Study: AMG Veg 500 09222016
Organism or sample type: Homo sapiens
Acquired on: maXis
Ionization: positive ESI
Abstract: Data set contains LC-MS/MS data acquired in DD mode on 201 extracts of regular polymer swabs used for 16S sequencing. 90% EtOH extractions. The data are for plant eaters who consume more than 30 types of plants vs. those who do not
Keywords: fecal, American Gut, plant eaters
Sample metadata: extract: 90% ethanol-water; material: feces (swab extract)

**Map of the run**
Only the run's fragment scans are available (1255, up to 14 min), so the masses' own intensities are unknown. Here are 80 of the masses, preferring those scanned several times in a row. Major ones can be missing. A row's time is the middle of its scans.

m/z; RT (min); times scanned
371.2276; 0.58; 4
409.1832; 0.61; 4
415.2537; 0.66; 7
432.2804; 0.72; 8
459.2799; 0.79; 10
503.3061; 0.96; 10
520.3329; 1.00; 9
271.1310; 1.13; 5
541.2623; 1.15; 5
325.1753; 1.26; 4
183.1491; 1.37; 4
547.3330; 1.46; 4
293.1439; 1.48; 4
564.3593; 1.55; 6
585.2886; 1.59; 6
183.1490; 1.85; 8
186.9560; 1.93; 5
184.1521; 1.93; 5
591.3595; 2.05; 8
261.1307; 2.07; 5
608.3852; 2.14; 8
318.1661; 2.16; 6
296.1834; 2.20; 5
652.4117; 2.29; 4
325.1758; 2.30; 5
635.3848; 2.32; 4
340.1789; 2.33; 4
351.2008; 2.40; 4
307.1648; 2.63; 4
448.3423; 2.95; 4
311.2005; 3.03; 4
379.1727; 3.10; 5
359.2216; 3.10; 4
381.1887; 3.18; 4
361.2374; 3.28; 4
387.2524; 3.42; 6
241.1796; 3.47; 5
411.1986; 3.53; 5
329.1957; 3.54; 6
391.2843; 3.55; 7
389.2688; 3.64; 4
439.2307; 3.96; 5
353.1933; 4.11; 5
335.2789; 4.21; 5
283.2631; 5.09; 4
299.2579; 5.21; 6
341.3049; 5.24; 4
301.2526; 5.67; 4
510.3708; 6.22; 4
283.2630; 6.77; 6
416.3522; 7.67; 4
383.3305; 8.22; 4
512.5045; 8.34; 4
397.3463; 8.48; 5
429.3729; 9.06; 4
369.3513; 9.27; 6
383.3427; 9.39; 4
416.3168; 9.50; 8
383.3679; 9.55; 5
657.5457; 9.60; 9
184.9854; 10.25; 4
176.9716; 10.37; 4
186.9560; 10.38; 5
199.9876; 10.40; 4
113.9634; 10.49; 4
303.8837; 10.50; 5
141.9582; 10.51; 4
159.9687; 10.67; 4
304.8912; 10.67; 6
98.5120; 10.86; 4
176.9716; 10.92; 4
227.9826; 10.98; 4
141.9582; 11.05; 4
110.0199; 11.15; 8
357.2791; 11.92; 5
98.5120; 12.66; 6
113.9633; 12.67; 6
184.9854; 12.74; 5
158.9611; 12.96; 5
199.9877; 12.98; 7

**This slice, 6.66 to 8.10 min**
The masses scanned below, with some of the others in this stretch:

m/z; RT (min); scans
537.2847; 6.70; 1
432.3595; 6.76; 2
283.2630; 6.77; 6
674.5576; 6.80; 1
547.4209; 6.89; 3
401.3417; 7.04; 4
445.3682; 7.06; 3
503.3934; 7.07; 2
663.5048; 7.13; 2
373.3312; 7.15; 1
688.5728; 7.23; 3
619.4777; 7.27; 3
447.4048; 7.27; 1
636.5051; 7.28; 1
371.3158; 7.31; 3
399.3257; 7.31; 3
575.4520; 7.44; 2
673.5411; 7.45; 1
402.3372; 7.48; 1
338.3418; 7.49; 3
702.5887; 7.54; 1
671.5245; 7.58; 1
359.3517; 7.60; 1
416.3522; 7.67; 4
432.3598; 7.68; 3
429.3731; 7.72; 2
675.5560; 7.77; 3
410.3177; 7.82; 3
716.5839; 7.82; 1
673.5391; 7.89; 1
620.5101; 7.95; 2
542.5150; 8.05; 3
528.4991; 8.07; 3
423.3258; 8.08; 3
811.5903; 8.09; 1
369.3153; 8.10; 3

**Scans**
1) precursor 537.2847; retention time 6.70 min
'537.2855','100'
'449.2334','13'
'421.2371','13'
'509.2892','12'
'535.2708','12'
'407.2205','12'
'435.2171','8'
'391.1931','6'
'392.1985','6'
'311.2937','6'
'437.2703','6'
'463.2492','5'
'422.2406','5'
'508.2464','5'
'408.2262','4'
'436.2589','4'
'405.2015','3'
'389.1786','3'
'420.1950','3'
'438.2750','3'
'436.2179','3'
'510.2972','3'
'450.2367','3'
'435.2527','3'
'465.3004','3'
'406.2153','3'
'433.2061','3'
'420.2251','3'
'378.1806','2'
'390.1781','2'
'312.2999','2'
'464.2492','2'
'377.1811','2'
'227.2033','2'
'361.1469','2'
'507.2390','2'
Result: Losses from the precursor: CO to 509.2892.

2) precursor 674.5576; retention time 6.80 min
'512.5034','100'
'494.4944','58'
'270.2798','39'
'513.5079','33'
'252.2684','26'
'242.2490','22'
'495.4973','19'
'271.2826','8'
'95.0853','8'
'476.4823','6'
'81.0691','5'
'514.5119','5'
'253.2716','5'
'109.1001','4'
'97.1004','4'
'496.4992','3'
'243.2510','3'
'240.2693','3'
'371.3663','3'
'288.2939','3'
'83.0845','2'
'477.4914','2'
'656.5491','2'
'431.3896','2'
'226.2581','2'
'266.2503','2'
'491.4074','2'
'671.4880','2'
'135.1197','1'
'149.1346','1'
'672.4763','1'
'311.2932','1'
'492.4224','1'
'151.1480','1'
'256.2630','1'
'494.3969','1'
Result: Losses from the precursor: C6H10O5 to 512.5034, C6H12O6 to 494.4944. By mass alone: 95.0853 C7H11+.

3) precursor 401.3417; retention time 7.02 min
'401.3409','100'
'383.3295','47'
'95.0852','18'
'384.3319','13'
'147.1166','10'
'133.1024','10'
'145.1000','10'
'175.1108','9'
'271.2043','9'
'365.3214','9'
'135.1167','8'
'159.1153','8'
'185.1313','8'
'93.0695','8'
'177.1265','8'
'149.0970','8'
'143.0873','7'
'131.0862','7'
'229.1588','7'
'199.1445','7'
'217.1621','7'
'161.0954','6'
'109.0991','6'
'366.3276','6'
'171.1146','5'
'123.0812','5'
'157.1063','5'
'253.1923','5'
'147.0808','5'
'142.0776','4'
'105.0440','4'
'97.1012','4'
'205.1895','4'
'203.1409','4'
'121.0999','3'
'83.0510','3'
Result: Composition C27H45O2+; not identified further. Estimated probability 1.00. Class: Steroids and steroid derivatives.
Peak formulas, by exact mass: 93.0695: C7H9+ | 95.0852: C7H11+ | 97.1012: C7H13+ | 131.0862: C10H11+ | 135.1167: C10H15+ | 145.1000: C11H13+ | 147.0808: C10H11O+ | 147.1166: C11H15+ | 161.0954: C11H13O+ | 175.1108: C12H15O+ | 177.1265: C12H17O+ | 185.1313: C14H17+ | 229.1588: C16H21O+ | 271.2043: C19H27O+ | 366.3276: C27H42+• | 383.3295: C27H43O+ (loss of H2O) | 401.3409: C27H45O2+ (precursor)
Structure candidates for C27H44O2 [M+H]+, most likely first: alfacalcidol, C=C1C(=CC=C2CCCC3(C)C2CCC3C(C)CCCC(C)C)CC(O)CC1O (0.25) | 7-Dehydrocholesterol 5,6-oxide, CC(C)CCCC(C)C1CCC2C3=CC4OC45CC(O)CCC5(C)C3CCC21C (0.08) | 7-Oxocholesterol, CC(C)CCCC(C)C1CCC2C3C(=O)C=C4CC(O)CCC4(C)C3CCC12C (0.08) | Calcidiol, C=C1CCC(O)CC1=CC=C1CCCC2(C)C1CCC2C(C)CCCC(C)(C)O (0.03) | something else (0.56)

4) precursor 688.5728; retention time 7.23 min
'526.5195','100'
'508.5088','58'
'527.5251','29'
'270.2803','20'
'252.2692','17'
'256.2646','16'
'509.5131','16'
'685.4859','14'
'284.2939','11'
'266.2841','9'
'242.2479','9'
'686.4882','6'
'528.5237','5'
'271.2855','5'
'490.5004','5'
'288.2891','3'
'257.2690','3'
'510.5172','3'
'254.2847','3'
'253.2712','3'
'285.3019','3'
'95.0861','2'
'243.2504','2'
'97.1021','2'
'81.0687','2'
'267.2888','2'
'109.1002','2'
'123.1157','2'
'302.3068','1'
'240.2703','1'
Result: Ion C39H78NO8+, likely [M+H]+ of C39H77NO8; structure open. Estimated probability 0.96.
Peak formulas, by exact mass: 242.2479: C15H32NO+ | 266.2841: C18H36N+ | 284.2939: C18H38NO+ | 508.5088: C33H66NO2+ | 526.5195: C33H68NO3+

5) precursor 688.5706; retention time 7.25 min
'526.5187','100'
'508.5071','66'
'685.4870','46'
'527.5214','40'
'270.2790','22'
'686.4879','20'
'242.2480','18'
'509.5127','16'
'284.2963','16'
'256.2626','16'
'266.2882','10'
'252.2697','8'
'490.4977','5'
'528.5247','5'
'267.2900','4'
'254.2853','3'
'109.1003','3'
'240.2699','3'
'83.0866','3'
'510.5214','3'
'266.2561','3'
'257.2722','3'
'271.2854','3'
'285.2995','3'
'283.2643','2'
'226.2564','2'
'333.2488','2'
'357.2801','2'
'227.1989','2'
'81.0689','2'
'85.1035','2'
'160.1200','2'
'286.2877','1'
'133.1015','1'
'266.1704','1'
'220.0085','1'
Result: Ion C39H78NO8+, likely [M+H]+ of C39H77NO8; structure open. Estimated probability 0.94.
Peak formulas, by exact mass: 242.2480: C15H32NO+ | 256.2626: C16H34NO+ | 270.2790: C17H36NO+ | 490.4977: C33H64NO+ | 508.5071: C33H66NO2+ | 526.5187: C33H68NO3+

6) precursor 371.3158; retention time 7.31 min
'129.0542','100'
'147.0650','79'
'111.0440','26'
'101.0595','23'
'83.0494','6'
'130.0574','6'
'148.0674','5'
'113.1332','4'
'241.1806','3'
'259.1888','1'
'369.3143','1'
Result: C22H42O4, seen as [M+H]+. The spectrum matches Di(2-ethylhexyl) adipate, CCC(CCCC)COC(=O)CCCCC(=O)OCC(CC)CCCC (MSI level 2).
Peak formulas, by exact mass: 101.0595: C5H9O2+ | 111.0440: C6H7O2+ | 129.0542: C6H9O3+ | 147.0650: C6H11O4+

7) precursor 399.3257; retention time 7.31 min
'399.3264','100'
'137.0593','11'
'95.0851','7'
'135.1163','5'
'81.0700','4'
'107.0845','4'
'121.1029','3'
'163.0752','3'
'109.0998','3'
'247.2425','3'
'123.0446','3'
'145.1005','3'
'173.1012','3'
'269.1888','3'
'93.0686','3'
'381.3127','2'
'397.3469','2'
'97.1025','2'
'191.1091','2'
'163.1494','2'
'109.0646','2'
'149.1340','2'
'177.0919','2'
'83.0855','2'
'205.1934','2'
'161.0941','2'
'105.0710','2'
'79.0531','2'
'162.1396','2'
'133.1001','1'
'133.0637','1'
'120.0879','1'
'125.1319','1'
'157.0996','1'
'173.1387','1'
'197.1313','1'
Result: Composition C27H43O2+; not identified further. Estimated probability 0.99.
Peak formulas, by exact mass: 79.0531: C6H7+ | 81.0700: C6H9+ | 83.0855: C6H11+ | 95.0851: C7H11+ | 107.0845: C8H11+ | 109.0646: C7H9O+ | 123.0446: C7H7O2+ | 125.1319: C9H17+ | 133.0637: C9H9O+ | 133.1001: C10H13+ | 135.1163: C10H15+ | 137.0593: C8H9O2+ | 145.1005: C11H13+ | 162.1396: C12H18+• | 163.0752: C10H11O2+ | 197.1313: C15H17+ | 247.2425: C18H31+ | 269.1888: C19H25O+ | 399.3264: C27H43O2+ (precursor)
Structure candidates, most likely first: Calcitriol, C=C1C(=CC=C2CCCC3(C)C2CCC3C(C)CCCC(C)(C)O)CC(O)CC1O as [M+H-H2O]+ (0.10) | Secalciferol, C=C1CCC(O)CC1=CC=C1CCCC2(C)C1CCC2C(C)CCC(O)C(C)(C)O as [M+H-H2O]+ (0.08) | CC(C)CCCC(C)C1CCC2C3CCC45OC4C(=O)C=CC5(C)C3CCC12C as [M+H]+ (0.07) | Tacalcitol, C=C1C(=CC=C2CCCC3(C)C2CCC3C(C)CCC(O)C(C)C)CC(O)CC1O as [M+H-H2O]+ (0.06) | CC(C)CCCC(C)C1CCC2C3CCC4=CC(=O)C(O)=CC4(C)C3CCC12C as [M+H]+ (0.04) | something else (0.65)

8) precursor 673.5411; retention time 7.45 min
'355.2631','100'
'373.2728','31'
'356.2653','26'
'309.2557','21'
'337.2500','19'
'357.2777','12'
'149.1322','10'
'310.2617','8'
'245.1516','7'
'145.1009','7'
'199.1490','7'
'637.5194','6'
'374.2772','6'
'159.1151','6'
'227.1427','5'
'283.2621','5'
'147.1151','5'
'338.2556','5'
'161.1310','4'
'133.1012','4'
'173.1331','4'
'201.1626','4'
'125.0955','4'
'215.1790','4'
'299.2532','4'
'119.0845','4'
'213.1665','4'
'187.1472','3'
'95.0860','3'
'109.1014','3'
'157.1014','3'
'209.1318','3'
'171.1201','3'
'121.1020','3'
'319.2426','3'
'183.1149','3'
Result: Ion C42H73O6+, likely [M+H]+ of C42H72O6; structure open. Estimated probability 0.94. Class: Steroids and steroid derivatives.
Peak formulas, by exact mass: 133.1012: C10H13+ | 145.1009: C11H13+ | 149.1322: C11H17+ | 173.1331: C13H17+ | 201.1626: C15H21+ | 227.1427: C16H19O+ | 283.2621: C18H35O2+ | 355.2631: C24H35O2+ | 357.2777: C24H37O2+ | 373.2728: C24H37O3+ | 637.5194: C42H69O4+ (loss of 2 H2O)
Structure candidates for C42H72O6 [M+H]+, most likely first: CCCCCCC(O)CCCCCCCCCCC(=O)OC1CCC2(C)C(CCC3C2CC(=O)C2(C)C(C(C)CCC(=O)O)CCC32)C1 (in silico) (0.09) | CCCCCCCCC=CCCCCCCCC(=O)OC1CCC2(C)C(C1)CC(O)C1C2CC(O)C2(C)C(C(C)CCC(=O)O)CCC12 (0.07) | something else (0.84)

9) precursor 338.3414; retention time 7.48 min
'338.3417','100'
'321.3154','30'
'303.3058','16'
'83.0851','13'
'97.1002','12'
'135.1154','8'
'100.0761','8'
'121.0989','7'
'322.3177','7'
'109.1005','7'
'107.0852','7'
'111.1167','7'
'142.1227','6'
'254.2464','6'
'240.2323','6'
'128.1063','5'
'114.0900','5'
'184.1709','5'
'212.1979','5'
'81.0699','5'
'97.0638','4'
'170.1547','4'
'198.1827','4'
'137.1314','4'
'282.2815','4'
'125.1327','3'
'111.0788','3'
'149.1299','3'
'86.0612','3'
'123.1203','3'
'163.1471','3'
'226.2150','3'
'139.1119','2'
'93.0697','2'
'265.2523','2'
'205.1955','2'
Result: Ion C22H44NO+, likely [M+H]+ of C22H43NO; structure open. Estimated probability 0.96.
Peak formulas, by exact mass: 81.0699: C6H9+ | 83.0851: C6H11+ | 93.0697: C7H9+ | 97.0638: C6H9O+ | 97.1002: C7H13+ | 100.0761: C5H10NO+ | 107.0852: C8H11+ | 109.1005: C8H13+ | 111.1167: C8H15+ | 125.1327: C9H17+ | 128.1063: C7H14NO+ | 137.1314: C10H17+ | 139.1119: C9H15O+ | 142.1227: C8H16NO+ | 163.1471: C12H19+ | 240.2323: C15H30NO+ (loss of C7H14) | 254.2464: C16H32NO+ (loss of C6H12) | 265.2523: C18H33O+ (loss of C4H11N) | 321.3154: C22H41O+ (loss of NH3) | 338.3417: C22H44NO+ (precursor)

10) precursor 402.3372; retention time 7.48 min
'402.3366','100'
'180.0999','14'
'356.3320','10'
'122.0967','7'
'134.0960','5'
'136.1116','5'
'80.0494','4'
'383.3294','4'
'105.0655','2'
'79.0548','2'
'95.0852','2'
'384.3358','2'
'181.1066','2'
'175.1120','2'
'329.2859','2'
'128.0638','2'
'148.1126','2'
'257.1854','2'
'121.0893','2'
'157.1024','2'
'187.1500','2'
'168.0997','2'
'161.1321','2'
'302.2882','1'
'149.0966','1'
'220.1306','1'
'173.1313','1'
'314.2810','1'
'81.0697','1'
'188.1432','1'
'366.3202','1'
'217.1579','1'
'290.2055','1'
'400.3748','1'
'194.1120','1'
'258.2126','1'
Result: Losses from the precursor: CH2O2 to 356.3320. By mass alone: 161.1321 C12H17+, 136.1116 C9H14N+, 134.0960 C9H12N+, 105.0655 C3H9N2O2+, 95.0852 C7H11+, 81.0697 C6H9+, 80.0494 C5H6N+.

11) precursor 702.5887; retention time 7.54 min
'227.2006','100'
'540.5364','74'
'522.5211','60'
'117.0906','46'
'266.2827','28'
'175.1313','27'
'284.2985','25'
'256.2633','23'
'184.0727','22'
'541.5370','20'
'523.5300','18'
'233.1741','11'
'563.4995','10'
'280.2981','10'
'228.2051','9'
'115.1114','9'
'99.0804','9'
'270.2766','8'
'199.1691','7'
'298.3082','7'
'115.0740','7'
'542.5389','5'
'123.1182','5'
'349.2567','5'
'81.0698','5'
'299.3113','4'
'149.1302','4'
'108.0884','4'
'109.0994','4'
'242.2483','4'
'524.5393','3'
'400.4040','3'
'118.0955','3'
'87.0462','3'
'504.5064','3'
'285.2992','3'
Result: Tentatively the lipid HexCer 34:0;O2 (C40H79NO8, [M+H]+). Estimated probability 0.53.
Peak formulas, by exact mass: 81.0698: C6H9+ | 99.0804: C6H11O+ | 115.1114: C7H15O+ | 117.0906: C6H13O2+ | 199.1691: C12H23O2+ | 227.2006: C14H27O2+ | 233.1741: C12H25O4+ | 242.2483: C15H32NO+ | 256.2633: C16H34NO+ | 266.2827: C18H36N+ | 349.2567: C18H37O6+

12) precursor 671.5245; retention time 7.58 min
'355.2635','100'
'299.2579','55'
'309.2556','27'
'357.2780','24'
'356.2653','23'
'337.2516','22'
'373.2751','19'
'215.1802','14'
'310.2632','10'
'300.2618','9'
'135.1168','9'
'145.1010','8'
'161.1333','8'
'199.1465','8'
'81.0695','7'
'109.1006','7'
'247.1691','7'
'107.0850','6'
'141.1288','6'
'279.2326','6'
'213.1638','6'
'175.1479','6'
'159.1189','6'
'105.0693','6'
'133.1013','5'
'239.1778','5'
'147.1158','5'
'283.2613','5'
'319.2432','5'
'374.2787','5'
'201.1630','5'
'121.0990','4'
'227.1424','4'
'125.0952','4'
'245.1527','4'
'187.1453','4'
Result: Ion C42H71O6+, likely [M+H]+ of C42H70O6; structure open. Estimated probability 0.95.
Peak formulas, by exact mass: 81.0695: C6H9+ | 105.0693: C8H9+ | 107.0850: C8H11+ | 109.1006: C8H13+ | 125.0952: C8H13O+ | 133.1013: C10H13+ | 135.1168: C10H15+ | 145.1010: C11H13+ | 147.1158: C11H15+ | 175.1479: C13H19+ | 201.1630: C15H21+ | 213.1638: C16H21+ | 227.1424: C16H19O+ | 245.1527: C16H21O2+ | 247.1691: C16H23O2+ | 299.2579: C18H35O3+ | 337.2516: C24H33O+ | 355.2635: C24H35O2+ | 357.2780: C24H37O2+

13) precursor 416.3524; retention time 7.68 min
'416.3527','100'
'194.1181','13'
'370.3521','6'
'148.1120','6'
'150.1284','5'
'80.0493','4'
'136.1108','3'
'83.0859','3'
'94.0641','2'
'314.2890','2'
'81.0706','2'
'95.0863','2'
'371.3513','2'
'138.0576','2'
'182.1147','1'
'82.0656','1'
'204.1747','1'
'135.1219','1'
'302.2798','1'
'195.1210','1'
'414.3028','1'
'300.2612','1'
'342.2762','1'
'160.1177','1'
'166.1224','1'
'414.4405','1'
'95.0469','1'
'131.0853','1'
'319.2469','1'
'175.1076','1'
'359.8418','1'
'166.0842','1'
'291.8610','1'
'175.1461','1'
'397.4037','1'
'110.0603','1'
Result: Composition C27H46NO2+; not identified further. Estimated probability 0.95.
Peak formulas, by exact mass: 80.0493: C5H6N+ | 81.0706: C6H9+ | 82.0656: C5H8N+ | 83.0859: C6H11+ | 94.0641: C6H8N+ | 95.0863: C7H11+ | 110.0603: C6H8NO+ | 131.0853: C10H11+ | 136.1108: C9H14N+ | 148.1120: C10H14N+ | 150.1284: C10H16N+ | 166.1224: C10H16NO+ | 194.1181: C11H16NO2+ | 204.1747: C14H22N+ | 416.3527: C27H46NO2+ (precursor)

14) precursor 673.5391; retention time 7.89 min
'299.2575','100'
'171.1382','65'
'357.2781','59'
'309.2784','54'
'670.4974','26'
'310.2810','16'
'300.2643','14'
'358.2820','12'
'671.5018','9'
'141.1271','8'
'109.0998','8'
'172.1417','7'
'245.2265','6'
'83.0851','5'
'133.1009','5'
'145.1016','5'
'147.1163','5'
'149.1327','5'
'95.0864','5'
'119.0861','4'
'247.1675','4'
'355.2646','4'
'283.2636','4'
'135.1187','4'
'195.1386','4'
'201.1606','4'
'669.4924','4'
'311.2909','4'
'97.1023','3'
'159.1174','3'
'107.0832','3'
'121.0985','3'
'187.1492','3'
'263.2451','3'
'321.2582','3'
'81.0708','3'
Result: Best ion formula, uncertain: C42H73O6+. Estimated probability 0.80.
Peak formulas, by exact mass: 83.0851: C6H11+ | 119.0861: C9H11+ | 133.1009: C10H13+ | 141.1271: C9H17O+ | 145.1016: C11H13+ | 147.1163: C11H15+ | 149.1327: C11H17+ | 171.1382: C10H19O2+ | 245.2265: C18H29+ | 299.2575: C18H35O3+ | 309.2784: C20H37O2+ | 357.2781: C24H37O2+

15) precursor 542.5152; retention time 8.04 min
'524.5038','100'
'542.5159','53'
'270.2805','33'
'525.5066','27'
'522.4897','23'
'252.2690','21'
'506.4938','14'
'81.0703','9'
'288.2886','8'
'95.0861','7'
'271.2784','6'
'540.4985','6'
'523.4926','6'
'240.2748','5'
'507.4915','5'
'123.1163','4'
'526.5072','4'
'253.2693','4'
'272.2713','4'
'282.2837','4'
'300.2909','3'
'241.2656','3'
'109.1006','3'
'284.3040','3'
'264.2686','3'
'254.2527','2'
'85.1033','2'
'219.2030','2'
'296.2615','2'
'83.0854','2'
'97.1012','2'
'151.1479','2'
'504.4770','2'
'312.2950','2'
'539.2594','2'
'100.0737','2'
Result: Ion C33H68NO4+, likely [M+H]+ of C33H67NO4; structure open. Estimated probability 0.97.
Peak formulas, by exact mass: 81.0703: C6H9+ | 95.0861: C7H11+ | 123.1163: C9H15+ | 252.2690: C17H34N+ | 288.2886: C17H38NO2+ | 524.5038: C33H66NO3+ (loss of H2O) | 542.5159: C33H68NO4+ (precursor)

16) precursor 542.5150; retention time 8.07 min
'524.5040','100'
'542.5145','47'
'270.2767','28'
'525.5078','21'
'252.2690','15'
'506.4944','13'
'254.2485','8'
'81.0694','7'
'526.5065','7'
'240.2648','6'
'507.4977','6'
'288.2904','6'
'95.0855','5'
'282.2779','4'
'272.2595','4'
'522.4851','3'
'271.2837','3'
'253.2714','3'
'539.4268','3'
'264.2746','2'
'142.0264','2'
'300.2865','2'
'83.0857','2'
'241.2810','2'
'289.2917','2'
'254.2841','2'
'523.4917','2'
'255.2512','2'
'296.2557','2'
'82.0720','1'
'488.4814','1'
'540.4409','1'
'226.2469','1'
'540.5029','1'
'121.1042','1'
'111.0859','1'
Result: Ion C33H68NO4+, likely [M+H]+ of C33H67NO4; structure open. Estimated probability 0.98.
Peak formulas, by exact mass: 81.0694: C6H9+ | 95.0855: C7H11+ | 252.2690: C17H34N+ | 282.2779: C18H36NO+ | 524.5040: C33H66NO3+ (loss of H2O) | 542.5145: C33H68NO4+ (precursor)

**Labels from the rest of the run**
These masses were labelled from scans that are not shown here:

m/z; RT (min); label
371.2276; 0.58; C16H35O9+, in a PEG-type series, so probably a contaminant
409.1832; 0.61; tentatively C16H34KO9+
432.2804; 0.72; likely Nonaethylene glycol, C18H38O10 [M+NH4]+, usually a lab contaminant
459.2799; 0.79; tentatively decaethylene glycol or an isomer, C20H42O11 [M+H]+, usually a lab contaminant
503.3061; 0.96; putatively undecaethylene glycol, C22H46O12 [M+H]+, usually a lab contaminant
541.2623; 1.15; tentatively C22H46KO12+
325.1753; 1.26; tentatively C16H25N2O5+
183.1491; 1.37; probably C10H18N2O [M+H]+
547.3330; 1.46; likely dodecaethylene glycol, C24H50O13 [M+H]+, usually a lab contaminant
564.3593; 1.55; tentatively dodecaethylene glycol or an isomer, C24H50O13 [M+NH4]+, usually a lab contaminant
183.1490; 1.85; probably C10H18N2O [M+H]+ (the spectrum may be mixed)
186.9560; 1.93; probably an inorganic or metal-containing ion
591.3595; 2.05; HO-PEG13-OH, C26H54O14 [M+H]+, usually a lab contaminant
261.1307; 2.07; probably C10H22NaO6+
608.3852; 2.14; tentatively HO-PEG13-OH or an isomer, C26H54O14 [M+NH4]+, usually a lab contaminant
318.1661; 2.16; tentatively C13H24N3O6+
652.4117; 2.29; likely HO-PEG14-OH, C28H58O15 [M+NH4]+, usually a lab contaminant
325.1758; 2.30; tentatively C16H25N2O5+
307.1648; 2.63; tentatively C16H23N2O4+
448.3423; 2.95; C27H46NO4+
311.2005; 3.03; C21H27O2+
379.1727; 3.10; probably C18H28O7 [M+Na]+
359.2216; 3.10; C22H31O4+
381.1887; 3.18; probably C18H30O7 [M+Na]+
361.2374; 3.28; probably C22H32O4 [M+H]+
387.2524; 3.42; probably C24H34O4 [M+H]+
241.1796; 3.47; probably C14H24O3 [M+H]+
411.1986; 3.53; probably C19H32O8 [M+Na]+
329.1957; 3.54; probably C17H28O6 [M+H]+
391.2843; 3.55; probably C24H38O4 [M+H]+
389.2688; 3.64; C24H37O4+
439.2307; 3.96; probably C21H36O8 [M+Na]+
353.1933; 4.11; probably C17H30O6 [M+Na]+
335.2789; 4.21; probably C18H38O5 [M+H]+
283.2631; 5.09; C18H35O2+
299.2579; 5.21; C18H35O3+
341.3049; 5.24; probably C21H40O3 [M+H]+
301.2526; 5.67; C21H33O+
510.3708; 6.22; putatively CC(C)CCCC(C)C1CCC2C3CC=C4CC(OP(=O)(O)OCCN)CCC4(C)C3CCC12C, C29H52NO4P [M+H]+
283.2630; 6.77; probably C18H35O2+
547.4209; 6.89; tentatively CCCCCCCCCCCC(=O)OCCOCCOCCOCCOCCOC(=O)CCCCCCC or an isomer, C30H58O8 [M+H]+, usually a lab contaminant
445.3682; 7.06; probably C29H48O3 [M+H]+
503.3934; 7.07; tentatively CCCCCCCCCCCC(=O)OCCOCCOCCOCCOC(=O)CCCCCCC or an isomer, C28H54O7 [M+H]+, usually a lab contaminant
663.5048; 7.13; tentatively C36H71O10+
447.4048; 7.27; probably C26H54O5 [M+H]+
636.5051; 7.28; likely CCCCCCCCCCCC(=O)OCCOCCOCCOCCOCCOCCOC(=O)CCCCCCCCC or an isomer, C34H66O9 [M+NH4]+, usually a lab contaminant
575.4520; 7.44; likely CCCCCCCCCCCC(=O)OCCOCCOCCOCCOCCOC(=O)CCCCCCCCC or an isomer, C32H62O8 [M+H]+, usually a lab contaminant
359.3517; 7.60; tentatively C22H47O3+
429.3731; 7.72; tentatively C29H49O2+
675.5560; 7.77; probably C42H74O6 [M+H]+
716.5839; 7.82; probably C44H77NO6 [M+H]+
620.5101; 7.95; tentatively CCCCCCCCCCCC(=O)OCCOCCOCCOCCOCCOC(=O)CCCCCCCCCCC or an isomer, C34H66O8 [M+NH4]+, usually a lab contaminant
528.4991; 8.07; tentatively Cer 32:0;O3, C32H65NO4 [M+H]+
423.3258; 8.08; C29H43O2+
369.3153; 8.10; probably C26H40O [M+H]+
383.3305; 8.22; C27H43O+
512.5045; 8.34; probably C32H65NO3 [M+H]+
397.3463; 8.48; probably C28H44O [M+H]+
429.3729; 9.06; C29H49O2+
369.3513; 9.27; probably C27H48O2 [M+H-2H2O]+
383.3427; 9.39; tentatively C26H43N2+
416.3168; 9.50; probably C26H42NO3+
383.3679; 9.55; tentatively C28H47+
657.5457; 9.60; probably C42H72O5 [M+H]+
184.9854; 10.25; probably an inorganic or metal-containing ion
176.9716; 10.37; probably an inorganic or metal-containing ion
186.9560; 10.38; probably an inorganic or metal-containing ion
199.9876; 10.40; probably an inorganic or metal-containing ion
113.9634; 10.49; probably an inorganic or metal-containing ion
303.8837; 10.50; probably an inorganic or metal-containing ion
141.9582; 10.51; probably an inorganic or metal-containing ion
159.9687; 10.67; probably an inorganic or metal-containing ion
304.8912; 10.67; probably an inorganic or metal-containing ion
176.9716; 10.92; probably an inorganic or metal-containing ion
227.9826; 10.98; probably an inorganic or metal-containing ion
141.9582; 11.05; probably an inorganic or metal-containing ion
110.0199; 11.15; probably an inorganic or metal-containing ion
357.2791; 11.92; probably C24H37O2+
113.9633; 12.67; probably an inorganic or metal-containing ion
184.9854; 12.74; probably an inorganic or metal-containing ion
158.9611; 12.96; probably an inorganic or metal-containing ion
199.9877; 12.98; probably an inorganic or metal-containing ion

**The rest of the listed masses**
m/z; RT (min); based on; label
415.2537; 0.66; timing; probably [M+H]+ of the molecule that gives 432.2804 (likely Nonaethylene glycol), usually a lab contaminant
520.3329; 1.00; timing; probably [M+NH4]+ of the molecule that gives 503.3061 (putatively undecaethylene glycol), usually a lab contaminant
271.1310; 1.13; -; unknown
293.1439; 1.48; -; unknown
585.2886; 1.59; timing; probably [M+K]+ of the molecule that gives 564.3593 (tentatively dodecaethylene glycol or an isomer), usually a lab contaminant
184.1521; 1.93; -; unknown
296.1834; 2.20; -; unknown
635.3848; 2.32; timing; probably [M+H]+ of the molecule that gives 652.4117 (likely HO-PEG14-OH), usually a lab contaminant
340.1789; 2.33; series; likely a PEG-type polymer or detergent, in a series with steps of C2H4O
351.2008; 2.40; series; likely a PEG-type polymer or detergent, in a series with steps of C2H4O
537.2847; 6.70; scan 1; unknown
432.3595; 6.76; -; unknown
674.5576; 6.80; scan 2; unknown
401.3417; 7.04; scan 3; C27H45O2+
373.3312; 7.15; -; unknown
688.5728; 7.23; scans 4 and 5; probably C39H77NO8 [M+H]+
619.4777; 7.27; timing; probably [M+H]+ of the molecule that gives 636.5051 (C34H66O9), usually a lab contaminant
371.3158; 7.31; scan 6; putatively Di(2-ethylhexyl) adipate, C22H42O4 [M+H]+, usually a lab contaminant
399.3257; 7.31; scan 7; C27H43O2+
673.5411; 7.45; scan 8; probably C42H72O6 [M+H]+
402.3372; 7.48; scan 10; unknown
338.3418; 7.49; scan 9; probably C22H43NO [M+H]+
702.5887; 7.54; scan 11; tentatively HexCer 34:0;O2, C40H79NO8 [M+H]+
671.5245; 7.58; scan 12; probably C42H70O6 [M+H]+
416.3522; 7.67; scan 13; C27H46NO2+
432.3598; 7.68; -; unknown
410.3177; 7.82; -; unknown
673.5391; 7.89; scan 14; tentatively C42H73O6+
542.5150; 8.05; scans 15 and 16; probably C33H67NO4 [M+H]+
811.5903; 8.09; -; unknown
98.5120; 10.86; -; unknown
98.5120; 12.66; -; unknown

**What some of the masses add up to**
- At 0.72 min, 2 masses probably come from one molecule, likely Nonaethylene glycol (C18H38O10), usually a lab contaminant: 432.2804 [M+NH4]+ and 415.2537 [M+H]+.
- At 0.96 min, 2 masses probably come from one molecule, putatively undecaethylene glycol (C22H46O12), usually a lab contaminant: 503.3061 [M+H]+ and 520.3329 [M+NH4]+.
- At 1.55 min, 2 masses probably come from one molecule, tentatively dodecaethylene glycol or an isomer (C24H50O13), usually a lab contaminant: 564.3593 [M+NH4]+ and 585.2886 [M+K]+.
- At 2.29 min, 2 masses probably come from one molecule, likely HO-PEG14-OH (C28H58O15), usually a lab contaminant: 652.4117 [M+NH4]+ and 635.3848 [M+H]+.
- At 7.28 min, 2 masses probably come from one molecule, likely CCCCCCCCCCCC(=O)OCCOCCOCCOCCOCCOCCOC(=O)CCCCCCCCC or an isomer (C34H66O9), usually a lab contaminant: 636.5051 [M+NH4]+ and 619.4777 [M+H]+.